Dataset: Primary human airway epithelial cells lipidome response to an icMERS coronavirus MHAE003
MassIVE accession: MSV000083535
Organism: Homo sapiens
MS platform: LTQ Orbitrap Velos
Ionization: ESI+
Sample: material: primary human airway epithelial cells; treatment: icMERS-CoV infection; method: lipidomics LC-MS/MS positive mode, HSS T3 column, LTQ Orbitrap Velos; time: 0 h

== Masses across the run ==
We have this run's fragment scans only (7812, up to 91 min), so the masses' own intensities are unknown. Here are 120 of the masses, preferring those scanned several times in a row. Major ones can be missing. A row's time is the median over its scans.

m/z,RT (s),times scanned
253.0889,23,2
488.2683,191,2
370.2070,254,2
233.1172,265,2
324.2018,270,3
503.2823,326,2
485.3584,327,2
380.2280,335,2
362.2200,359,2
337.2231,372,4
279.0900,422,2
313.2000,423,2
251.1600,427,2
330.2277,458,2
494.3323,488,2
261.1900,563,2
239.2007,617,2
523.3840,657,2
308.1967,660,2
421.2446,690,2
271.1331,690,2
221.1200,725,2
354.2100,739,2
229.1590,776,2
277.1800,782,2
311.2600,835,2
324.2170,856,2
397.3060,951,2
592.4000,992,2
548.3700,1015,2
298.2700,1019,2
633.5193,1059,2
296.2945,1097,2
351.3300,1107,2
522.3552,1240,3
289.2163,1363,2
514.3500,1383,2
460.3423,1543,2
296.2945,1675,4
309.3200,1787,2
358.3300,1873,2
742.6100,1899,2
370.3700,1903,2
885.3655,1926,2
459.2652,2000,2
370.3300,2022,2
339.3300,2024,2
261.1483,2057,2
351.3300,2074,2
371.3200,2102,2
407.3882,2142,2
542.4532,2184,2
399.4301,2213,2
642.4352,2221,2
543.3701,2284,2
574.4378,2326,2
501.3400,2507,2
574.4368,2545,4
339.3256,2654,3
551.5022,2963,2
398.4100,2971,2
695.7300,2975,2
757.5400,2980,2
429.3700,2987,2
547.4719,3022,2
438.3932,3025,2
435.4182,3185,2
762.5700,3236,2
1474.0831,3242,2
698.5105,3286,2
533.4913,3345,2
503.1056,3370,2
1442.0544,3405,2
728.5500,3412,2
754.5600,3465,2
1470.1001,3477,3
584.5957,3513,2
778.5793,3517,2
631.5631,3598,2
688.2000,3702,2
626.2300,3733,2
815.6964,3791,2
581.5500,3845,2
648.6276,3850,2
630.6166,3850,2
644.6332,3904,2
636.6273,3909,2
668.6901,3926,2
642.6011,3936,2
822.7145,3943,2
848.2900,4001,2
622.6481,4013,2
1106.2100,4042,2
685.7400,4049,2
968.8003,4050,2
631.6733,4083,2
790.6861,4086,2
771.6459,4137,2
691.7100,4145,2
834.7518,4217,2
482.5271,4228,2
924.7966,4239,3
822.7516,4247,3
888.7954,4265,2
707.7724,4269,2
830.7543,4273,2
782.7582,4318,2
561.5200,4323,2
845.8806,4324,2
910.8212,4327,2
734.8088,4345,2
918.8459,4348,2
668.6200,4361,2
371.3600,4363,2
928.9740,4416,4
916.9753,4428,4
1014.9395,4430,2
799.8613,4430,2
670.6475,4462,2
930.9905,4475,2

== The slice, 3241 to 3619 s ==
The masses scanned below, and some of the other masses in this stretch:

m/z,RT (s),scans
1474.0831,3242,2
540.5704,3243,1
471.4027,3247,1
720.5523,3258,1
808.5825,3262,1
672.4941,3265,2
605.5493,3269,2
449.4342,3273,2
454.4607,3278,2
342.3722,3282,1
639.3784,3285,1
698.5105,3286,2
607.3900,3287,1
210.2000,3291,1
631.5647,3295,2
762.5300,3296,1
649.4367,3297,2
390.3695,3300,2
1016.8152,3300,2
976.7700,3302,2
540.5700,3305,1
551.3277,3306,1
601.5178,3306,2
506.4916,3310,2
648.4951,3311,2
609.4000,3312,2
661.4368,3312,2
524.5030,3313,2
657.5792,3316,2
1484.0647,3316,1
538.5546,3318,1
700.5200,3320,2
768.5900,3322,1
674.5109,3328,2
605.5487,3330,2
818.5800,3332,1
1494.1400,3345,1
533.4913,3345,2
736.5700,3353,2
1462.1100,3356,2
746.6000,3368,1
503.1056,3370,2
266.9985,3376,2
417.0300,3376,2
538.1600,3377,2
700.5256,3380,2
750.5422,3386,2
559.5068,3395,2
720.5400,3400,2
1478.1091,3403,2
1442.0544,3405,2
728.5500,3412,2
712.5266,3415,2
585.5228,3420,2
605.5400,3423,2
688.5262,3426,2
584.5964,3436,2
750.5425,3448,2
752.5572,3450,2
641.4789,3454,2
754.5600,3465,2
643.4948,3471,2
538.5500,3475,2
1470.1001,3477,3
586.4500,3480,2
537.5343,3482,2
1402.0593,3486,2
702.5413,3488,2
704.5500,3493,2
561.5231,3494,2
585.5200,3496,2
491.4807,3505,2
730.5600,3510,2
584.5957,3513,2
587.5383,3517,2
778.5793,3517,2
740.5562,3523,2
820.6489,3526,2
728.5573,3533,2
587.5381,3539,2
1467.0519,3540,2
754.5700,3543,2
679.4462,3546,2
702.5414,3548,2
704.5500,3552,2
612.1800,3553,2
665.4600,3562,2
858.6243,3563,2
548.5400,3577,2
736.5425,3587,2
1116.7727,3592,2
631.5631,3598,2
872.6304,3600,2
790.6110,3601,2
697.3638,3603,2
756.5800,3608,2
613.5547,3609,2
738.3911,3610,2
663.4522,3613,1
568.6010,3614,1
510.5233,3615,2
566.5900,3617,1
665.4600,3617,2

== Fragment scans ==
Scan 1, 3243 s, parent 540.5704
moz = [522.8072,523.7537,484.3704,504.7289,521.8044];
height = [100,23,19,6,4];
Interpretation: Best ion formula, uncertain: C35H74NO2+.

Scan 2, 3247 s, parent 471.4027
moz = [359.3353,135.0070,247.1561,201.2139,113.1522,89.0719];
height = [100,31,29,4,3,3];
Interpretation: Best ion formula, uncertain: C28H55O5+. A better scan would help confirm this. Some main peaks are unassigned, so the spectrum may be mixed.

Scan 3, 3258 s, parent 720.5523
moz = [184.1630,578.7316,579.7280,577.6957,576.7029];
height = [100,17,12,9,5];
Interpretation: Best ion formula, uncertain: C39H79NO8P+. A better scan would help confirm this. Some main peaks are unassigned, so the spectrum may be mixed.

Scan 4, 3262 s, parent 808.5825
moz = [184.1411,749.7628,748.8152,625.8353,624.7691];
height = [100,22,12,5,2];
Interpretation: Best ion formula, uncertain: C46H83NO8P+. Some main peaks are unassigned, so the spectrum may be mixed.

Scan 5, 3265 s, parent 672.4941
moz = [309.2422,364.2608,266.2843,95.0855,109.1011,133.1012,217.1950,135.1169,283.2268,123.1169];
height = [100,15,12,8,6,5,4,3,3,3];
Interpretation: Ion formula C37H71NO7P+; adduct and structure open. Class: Glycerophospholipids.
Peak assignments:
m/z 95.0855 C7H11+
m/z 109.1011 C8H13+
m/z 133.1012 C10H13+
m/z 217.1950 C16H25+
m/z 266.2843 C18H36N+
m/z 309.2422 C19H33O3+

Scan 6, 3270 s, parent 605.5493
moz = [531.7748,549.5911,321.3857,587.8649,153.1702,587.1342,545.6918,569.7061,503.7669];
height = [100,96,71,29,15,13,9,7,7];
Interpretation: Ion formula C39H73O4+; adduct and structure open. A better scan would help confirm this.

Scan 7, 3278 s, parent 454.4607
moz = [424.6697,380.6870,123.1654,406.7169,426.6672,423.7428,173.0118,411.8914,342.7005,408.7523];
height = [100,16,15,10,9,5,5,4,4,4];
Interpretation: Ion formula C29H60NO2+; adduct and structure open. A better scan would help confirm this. Some main peaks are unassigned, so the spectrum may be mixed.

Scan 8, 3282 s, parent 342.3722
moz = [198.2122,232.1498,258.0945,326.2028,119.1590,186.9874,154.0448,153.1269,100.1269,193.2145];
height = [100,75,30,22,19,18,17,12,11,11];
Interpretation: Best ion formula, uncertain: C22H48NO+. A better scan would help confirm this. Some main peaks are unassigned, so the spectrum may be mixed.

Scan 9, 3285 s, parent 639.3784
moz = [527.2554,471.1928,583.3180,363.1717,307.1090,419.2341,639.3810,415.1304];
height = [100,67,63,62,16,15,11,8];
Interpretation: Precursor loses C4H8 to 583.3180. Ranked ion formulas (unconfirmed): C38H56O6P+, score 0.18. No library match.

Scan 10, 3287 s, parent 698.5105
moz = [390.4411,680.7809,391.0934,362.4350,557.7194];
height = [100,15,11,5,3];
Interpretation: Best ion formula, uncertain: C39H73NO7P+.

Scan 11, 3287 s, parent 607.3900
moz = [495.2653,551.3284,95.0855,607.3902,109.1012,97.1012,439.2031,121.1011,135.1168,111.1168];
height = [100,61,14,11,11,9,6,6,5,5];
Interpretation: Likely formula C38H55O4P ([M+H]+, ion C38H56O4P+).
Peak assignments:
m/z 95.0855 C7H11+
m/z 97.1012 C7H13+
m/z 109.1012 C8H13+
m/z 111.1168 C8H15+
m/z 121.1011 C9H13+
m/z 135.1168 C10H15+
m/z 439.2031 C26H32O4P+ (loss of C12H24)
m/z 495.2653 C30H40O4P+ (loss of C8H16)
m/z 551.3284 C34H48O4P+ (loss of C4H8)
m/z 607.3902 precursor
Ranked candidates for C38H55O4P [M+H]+:
0.15 CC(C)(C)c1ccc(OP(=O)(Oc2ccc(C(C)(C)C)cc2C(C)(C)C)Oc2ccc(C(C)(C)C)cc2C(C)(C)C)cc1 (in silico)
0.06 (2-tert-butylphenyl) bis(2,4-ditert-butylphenyl) phosphate, CC(C)(C)c1ccc(OP(=O)(Oc2ccccc2C(C)(C)C)Oc2ccc(C(C)(C)C)cc2C(C)(C)C)c(C(C)(C)C)c1
0.79 something else

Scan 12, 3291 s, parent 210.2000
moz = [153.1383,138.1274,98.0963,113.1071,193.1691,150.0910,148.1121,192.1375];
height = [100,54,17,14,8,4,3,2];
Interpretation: No formula scored well. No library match.

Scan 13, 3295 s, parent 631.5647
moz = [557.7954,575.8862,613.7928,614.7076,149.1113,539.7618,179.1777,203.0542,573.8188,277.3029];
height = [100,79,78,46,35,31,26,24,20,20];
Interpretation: Best ion formula, uncertain: C41H75O4+. A better scan would help confirm this.

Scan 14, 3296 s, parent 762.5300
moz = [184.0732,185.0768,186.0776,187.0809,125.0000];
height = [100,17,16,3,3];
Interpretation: Likely formula C40H76NO10P ([M+H]+, ion C40H77NO10P+).
Peak assignments:
m/z 184.0732 C5H15NO4P+

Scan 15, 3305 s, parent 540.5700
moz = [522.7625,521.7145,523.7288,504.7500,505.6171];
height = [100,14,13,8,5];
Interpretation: Best ion formula, uncertain: C35H74NO2+.

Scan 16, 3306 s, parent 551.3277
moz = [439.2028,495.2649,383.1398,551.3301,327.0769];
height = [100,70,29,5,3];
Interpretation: [M+H]+ of C34H47O4P; a weak lead is bis(2,4-ditert-butylphenyl) phenyl phosphate, CC(C)(C)c1ccc(OP(=O)(Oc2ccccc2)Oc2ccc(C(C)(C)C)cc2C(C)(C)C)c(C(C)(C)C)c1 or something close to it. Class: Organic phosphoric acids and derivatives.
Peak assignments:
m/z 383.1398 C22H24O4P+ (loss of C12H24)
m/z 439.2028 C26H32O4P+ (loss of C8H16)
m/z 495.2649 C30H40O4P+ (loss of C4H8)
m/z 551.3301 precursor
Ranked candidates for C34H47O4P [M+H]+:
0.34 bis(2,4-ditert-butylphenyl) phenyl phosphate, CC(C)(C)c1ccc(OP(=O)(Oc2ccccc2)Oc2ccc(C(C)(C)C)cc2C(C)(C)C)c(C(C)(C)C)c1
0.66 something else

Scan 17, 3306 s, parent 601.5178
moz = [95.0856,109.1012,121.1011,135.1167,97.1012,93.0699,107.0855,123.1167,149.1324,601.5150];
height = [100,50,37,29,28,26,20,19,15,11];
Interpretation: Likely formula C39H70O5 ([M+H-H2O]+, ion C39H69O4+).
Peak assignments:
m/z 93.0699 C7H9+
m/z 95.0856 C7H11+
m/z 97.1012 C7H13+
m/z 107.0855 C8H11+
m/z 109.1012 C8H13+
m/z 121.1011 C9H13+
m/z 123.1167 C9H15+
m/z 135.1167 C10H15+
m/z 149.1324 C11H17+
m/z 601.5150 precursor

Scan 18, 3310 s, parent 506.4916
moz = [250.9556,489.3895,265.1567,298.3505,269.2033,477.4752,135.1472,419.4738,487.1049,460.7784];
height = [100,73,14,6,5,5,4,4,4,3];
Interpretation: Ion formula C33H64NO2+; adduct and structure open. A better scan would help confirm this. Some main peaks are unassigned, so the spectrum may be mixed.

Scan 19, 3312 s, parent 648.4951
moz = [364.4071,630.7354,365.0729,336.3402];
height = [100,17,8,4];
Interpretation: Ion formula C35H71NO7P+; adduct and structure open. Class: Glycerophospholipids. A better scan would help confirm this.

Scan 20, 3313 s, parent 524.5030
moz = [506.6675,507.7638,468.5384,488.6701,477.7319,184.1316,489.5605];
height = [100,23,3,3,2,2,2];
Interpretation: Best ion formula, uncertain: C33H66NO3+. A better scan would help confirm this.

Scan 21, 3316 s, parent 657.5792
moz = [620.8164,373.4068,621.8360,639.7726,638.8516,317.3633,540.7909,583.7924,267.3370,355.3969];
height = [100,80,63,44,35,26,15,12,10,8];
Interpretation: Best ion formula, uncertain: C43H77O4+. A better scan would help confirm this. Some main peaks are unassigned, so the spectrum may be mixed.

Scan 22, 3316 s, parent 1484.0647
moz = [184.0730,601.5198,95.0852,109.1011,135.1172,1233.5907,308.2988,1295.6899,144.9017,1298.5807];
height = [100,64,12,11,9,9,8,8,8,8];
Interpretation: By mass alone: 135.1172 C10H15+, 109.1011 C8H13+, 95.0852 C7H11+. No formula scored well. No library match.

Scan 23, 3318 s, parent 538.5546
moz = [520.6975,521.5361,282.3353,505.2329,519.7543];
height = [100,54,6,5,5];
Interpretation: Best ion formula, uncertain: C35H72NO2+.

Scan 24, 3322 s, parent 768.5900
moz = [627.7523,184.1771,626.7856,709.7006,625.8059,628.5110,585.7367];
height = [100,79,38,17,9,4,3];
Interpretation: Best ion formula, uncertain: C44H83NO7P+. A better scan would help confirm this. Some main peaks are unassigned, so the spectrum may be mixed.

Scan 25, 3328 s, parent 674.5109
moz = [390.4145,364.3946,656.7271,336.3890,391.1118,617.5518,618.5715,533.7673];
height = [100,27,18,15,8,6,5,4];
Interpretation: Best ion formula, uncertain: C37H73NO7P+.

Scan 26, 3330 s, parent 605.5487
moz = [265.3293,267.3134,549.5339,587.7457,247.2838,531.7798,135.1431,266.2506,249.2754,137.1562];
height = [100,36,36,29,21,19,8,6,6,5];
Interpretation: Ion formula C39H73O4+; adduct and structure open. A better scan would help confirm this.

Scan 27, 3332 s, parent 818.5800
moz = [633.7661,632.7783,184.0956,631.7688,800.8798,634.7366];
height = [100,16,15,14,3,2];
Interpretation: Ion formula C44H83NO10P+; adduct and structure open. What was isolated is the M+2 isotope of that ion.

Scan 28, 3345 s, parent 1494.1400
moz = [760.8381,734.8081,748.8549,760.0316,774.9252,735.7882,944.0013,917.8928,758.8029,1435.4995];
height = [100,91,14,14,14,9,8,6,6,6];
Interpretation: Best ion formula, uncertain: C80H164N2NaO16P2+. Another ion of the same compound would help confirm this. Some main peaks are unassigned, so the spectrum may be mixed.

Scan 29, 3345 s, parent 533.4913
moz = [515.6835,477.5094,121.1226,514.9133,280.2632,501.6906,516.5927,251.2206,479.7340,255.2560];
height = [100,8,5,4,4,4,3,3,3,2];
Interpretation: Ion formula C35H65O3+; adduct and structure open. A better scan would help confirm this. Some main peaks are unassigned, so the spectrum may be mixed.

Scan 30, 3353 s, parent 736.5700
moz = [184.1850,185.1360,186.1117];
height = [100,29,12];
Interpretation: Best ion formula, uncertain: C43H78NO8+. A better scan would help confirm this. Some main peaks are unassigned, so the spectrum may be mixed.

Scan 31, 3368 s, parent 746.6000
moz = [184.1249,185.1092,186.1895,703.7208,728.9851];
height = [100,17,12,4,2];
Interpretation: Ranked ion formulas (unconfirmed): C42H85NO7P+, score 0.13. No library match.

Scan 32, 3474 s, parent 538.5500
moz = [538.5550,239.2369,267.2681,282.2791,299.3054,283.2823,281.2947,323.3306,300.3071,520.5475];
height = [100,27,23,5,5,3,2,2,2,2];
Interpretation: Likely formula C35H71NO2 ([M+H]+, ion C35H72NO2+).
Peak assignments:
m/z 239.2369 C16H31O+
m/z 267.2681 C18H35O+
m/z 282.2791 C18H36NO+
m/z 323.3306 C22H43O+
m/z 520.5475 C35H70NO+ (loss of H2O)
m/z 538.5550 precursor

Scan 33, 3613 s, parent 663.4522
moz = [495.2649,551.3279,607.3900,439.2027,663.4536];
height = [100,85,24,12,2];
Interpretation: Likely Tris(2,4-di-tert-butylphenyl)phosphate, CC(C)(C)c1ccc(OP(=O)(Oc2ccc(C(C)(C)C)cc2C(C)(C)C)Oc2ccc(C(C)(C)C)cc2C(C)(C)C)c(C(C)(C)C)c1 (C42H63O4P, [M+H]+).
Peak assignments:
m/z 439.2027 C26H32O4P+
m/z 495.2649 C30H40O4P+ (loss of C12H24)
m/z 551.3279 C34H48O4P+ (loss of C8H16)
m/z 607.3900 C38H56O4P+ (loss of C4H8)
m/z 663.4536 precursor
Ranked candidates for C42H63O4P [M+H]+:
0.80 Tris(2,4-di-tert-butylphenyl)phosphate, CC(C)(C)c1ccc(OP(=O)(Oc2ccc(C(C)(C)C)cc2C(C)(C)C)Oc2ccc(C(C)(C)C)cc2C(C)(C)C)c(C(C)(C)C)c1
0.04 tris(3,5-ditert-butylphenyl) phosphate, CC(C)(C)c1cc(OP(=O)(Oc2cc(C(C)(C)C)cc(C(C)(C)C)c2)Oc2cc(C(C)(C)C)cc(C(C)(C)C)c2)cc(C(C)(C)C)c1
0.16 something else

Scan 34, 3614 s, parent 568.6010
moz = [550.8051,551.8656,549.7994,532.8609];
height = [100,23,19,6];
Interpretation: Best ion formula, uncertain: C37H78NO2+.

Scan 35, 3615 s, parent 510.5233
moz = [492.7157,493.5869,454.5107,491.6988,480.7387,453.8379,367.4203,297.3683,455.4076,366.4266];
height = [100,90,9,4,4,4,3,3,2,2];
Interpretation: Ion formula C33H68NO2+; adduct and structure open. A better scan would help confirm this. Some main peaks are unassigned, so the spectrum may be mixed.

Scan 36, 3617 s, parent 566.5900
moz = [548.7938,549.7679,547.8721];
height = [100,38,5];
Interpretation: Likely inorganic or metal-containing ion. A better scan would help confirm this.

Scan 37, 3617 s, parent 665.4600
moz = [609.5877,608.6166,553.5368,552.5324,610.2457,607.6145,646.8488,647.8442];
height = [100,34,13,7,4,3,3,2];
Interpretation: Best ion formula, uncertain: C42H64O4P+. What was isolated is the M+2 isotope of that ion.

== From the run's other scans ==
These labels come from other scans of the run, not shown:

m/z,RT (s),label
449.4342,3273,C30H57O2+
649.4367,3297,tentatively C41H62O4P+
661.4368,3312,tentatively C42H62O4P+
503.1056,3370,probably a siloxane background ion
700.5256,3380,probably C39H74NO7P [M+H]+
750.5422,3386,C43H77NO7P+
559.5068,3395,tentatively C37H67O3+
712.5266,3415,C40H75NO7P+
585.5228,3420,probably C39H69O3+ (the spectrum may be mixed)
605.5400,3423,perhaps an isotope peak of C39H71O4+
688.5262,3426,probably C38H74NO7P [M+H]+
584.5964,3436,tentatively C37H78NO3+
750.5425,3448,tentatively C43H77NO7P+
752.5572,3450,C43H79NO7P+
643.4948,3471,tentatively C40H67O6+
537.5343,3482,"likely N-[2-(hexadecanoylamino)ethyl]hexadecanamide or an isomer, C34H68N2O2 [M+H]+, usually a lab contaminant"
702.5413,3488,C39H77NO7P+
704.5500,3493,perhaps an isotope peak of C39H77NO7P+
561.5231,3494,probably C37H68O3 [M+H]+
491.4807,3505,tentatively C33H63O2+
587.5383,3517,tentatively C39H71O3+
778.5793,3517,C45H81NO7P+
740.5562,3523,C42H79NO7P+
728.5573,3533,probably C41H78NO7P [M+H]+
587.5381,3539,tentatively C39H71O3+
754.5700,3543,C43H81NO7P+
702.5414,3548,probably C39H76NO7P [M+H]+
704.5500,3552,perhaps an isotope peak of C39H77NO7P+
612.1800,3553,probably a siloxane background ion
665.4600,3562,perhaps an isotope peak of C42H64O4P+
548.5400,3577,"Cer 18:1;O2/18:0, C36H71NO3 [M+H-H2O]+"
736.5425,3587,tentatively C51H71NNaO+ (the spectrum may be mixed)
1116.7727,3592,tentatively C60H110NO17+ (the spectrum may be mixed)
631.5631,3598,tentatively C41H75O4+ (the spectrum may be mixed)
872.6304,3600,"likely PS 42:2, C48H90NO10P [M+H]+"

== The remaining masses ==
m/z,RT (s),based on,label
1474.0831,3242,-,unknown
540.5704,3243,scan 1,tentatively C35H74NO2+
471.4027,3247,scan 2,tentatively C28H55O5+ (the spectrum may be mixed)
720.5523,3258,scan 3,tentatively C39H79NO8P+ (the spectrum may be mixed)
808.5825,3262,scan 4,tentatively C46H83NO8P+ (the spectrum may be mixed)
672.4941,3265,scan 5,C37H71NO7P+
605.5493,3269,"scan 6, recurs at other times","probably C39H73O4+ (perhaps background, or a peak's tail)"
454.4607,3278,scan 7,probably C29H60NO2+ (the spectrum may be mixed)
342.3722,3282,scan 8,tentatively C22H48NO+ (the spectrum may be mixed)
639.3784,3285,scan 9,unknown
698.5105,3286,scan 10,tentatively C39H73NO7P+
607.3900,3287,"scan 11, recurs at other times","probably C38H55O4P [M+H]+ (perhaps background, or a peak's tail)"
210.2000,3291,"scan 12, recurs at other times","unknown (perhaps background, or a peak's tail)"
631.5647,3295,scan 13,tentatively C41H75O4+
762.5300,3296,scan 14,probably C40H76NO10P [M+H]+
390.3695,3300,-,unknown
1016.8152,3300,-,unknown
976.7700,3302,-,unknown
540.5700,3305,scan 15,tentatively C35H74NO2+
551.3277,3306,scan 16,"tentatively bis(2,4-ditert-butylphenyl) phenyl phosphate or an isomer, C34H47O4P [M+H]+, usually a lab contaminant"
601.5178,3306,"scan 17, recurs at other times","probably C39H70O5 [M+H-H2O]+ (perhaps background, or a peak's tail)"
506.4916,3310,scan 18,probably C33H64NO2+ (the spectrum may be mixed)
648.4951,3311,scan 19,probably C35H71NO7P+
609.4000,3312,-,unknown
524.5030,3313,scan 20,tentatively C33H66NO3+
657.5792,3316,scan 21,tentatively C43H77O4+ (the spectrum may be mixed)
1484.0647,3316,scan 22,unknown
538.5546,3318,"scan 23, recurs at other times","tentatively C35H72NO2+ (perhaps background, or a peak's tail)"
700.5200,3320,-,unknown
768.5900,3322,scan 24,tentatively C44H83NO7P+ (the spectrum may be mixed)
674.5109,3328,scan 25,tentatively C37H73NO7P+
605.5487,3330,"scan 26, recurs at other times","probably C39H73O4+ (perhaps background, or a peak's tail)"
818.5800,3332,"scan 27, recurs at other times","perhaps an isotope peak of C44H83NO10P+ (perhaps background, or a peak's tail)"
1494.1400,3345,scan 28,tentatively C80H164N2NaO16P2+ (the spectrum may be mixed)
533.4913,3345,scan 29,probably C35H65O3+ (the spectrum may be mixed)
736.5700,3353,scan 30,tentatively C43H78NO8+ (the spectrum may be mixed)
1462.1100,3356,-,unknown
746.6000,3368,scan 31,unknown
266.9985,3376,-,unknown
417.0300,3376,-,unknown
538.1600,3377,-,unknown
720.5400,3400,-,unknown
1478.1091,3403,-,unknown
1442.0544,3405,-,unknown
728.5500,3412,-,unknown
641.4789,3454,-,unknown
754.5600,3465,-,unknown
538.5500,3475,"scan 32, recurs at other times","probably C35H71NO2 [M+H]+ (perhaps background, or a peak's tail)"
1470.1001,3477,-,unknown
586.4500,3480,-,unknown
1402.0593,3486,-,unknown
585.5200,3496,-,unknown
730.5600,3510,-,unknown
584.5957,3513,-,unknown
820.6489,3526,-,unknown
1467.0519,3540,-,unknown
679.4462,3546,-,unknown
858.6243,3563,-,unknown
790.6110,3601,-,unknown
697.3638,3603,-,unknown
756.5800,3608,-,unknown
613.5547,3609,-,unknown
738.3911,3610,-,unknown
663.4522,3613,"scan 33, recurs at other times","likely Tris(2,4-di-tert-butylphenyl)phosphate, C42H63O4P [M+H]+, usually a lab contaminant (perhaps background, or a peak's tail)"
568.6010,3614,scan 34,tentatively C37H78NO2+
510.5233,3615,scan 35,probably C33H68NO2+ (the spectrum may be mixed)
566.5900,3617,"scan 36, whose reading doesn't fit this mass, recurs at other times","unknown (perhaps background, or a peak's tail)"
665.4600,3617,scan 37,perhaps an isotope peak of C42H64O4P+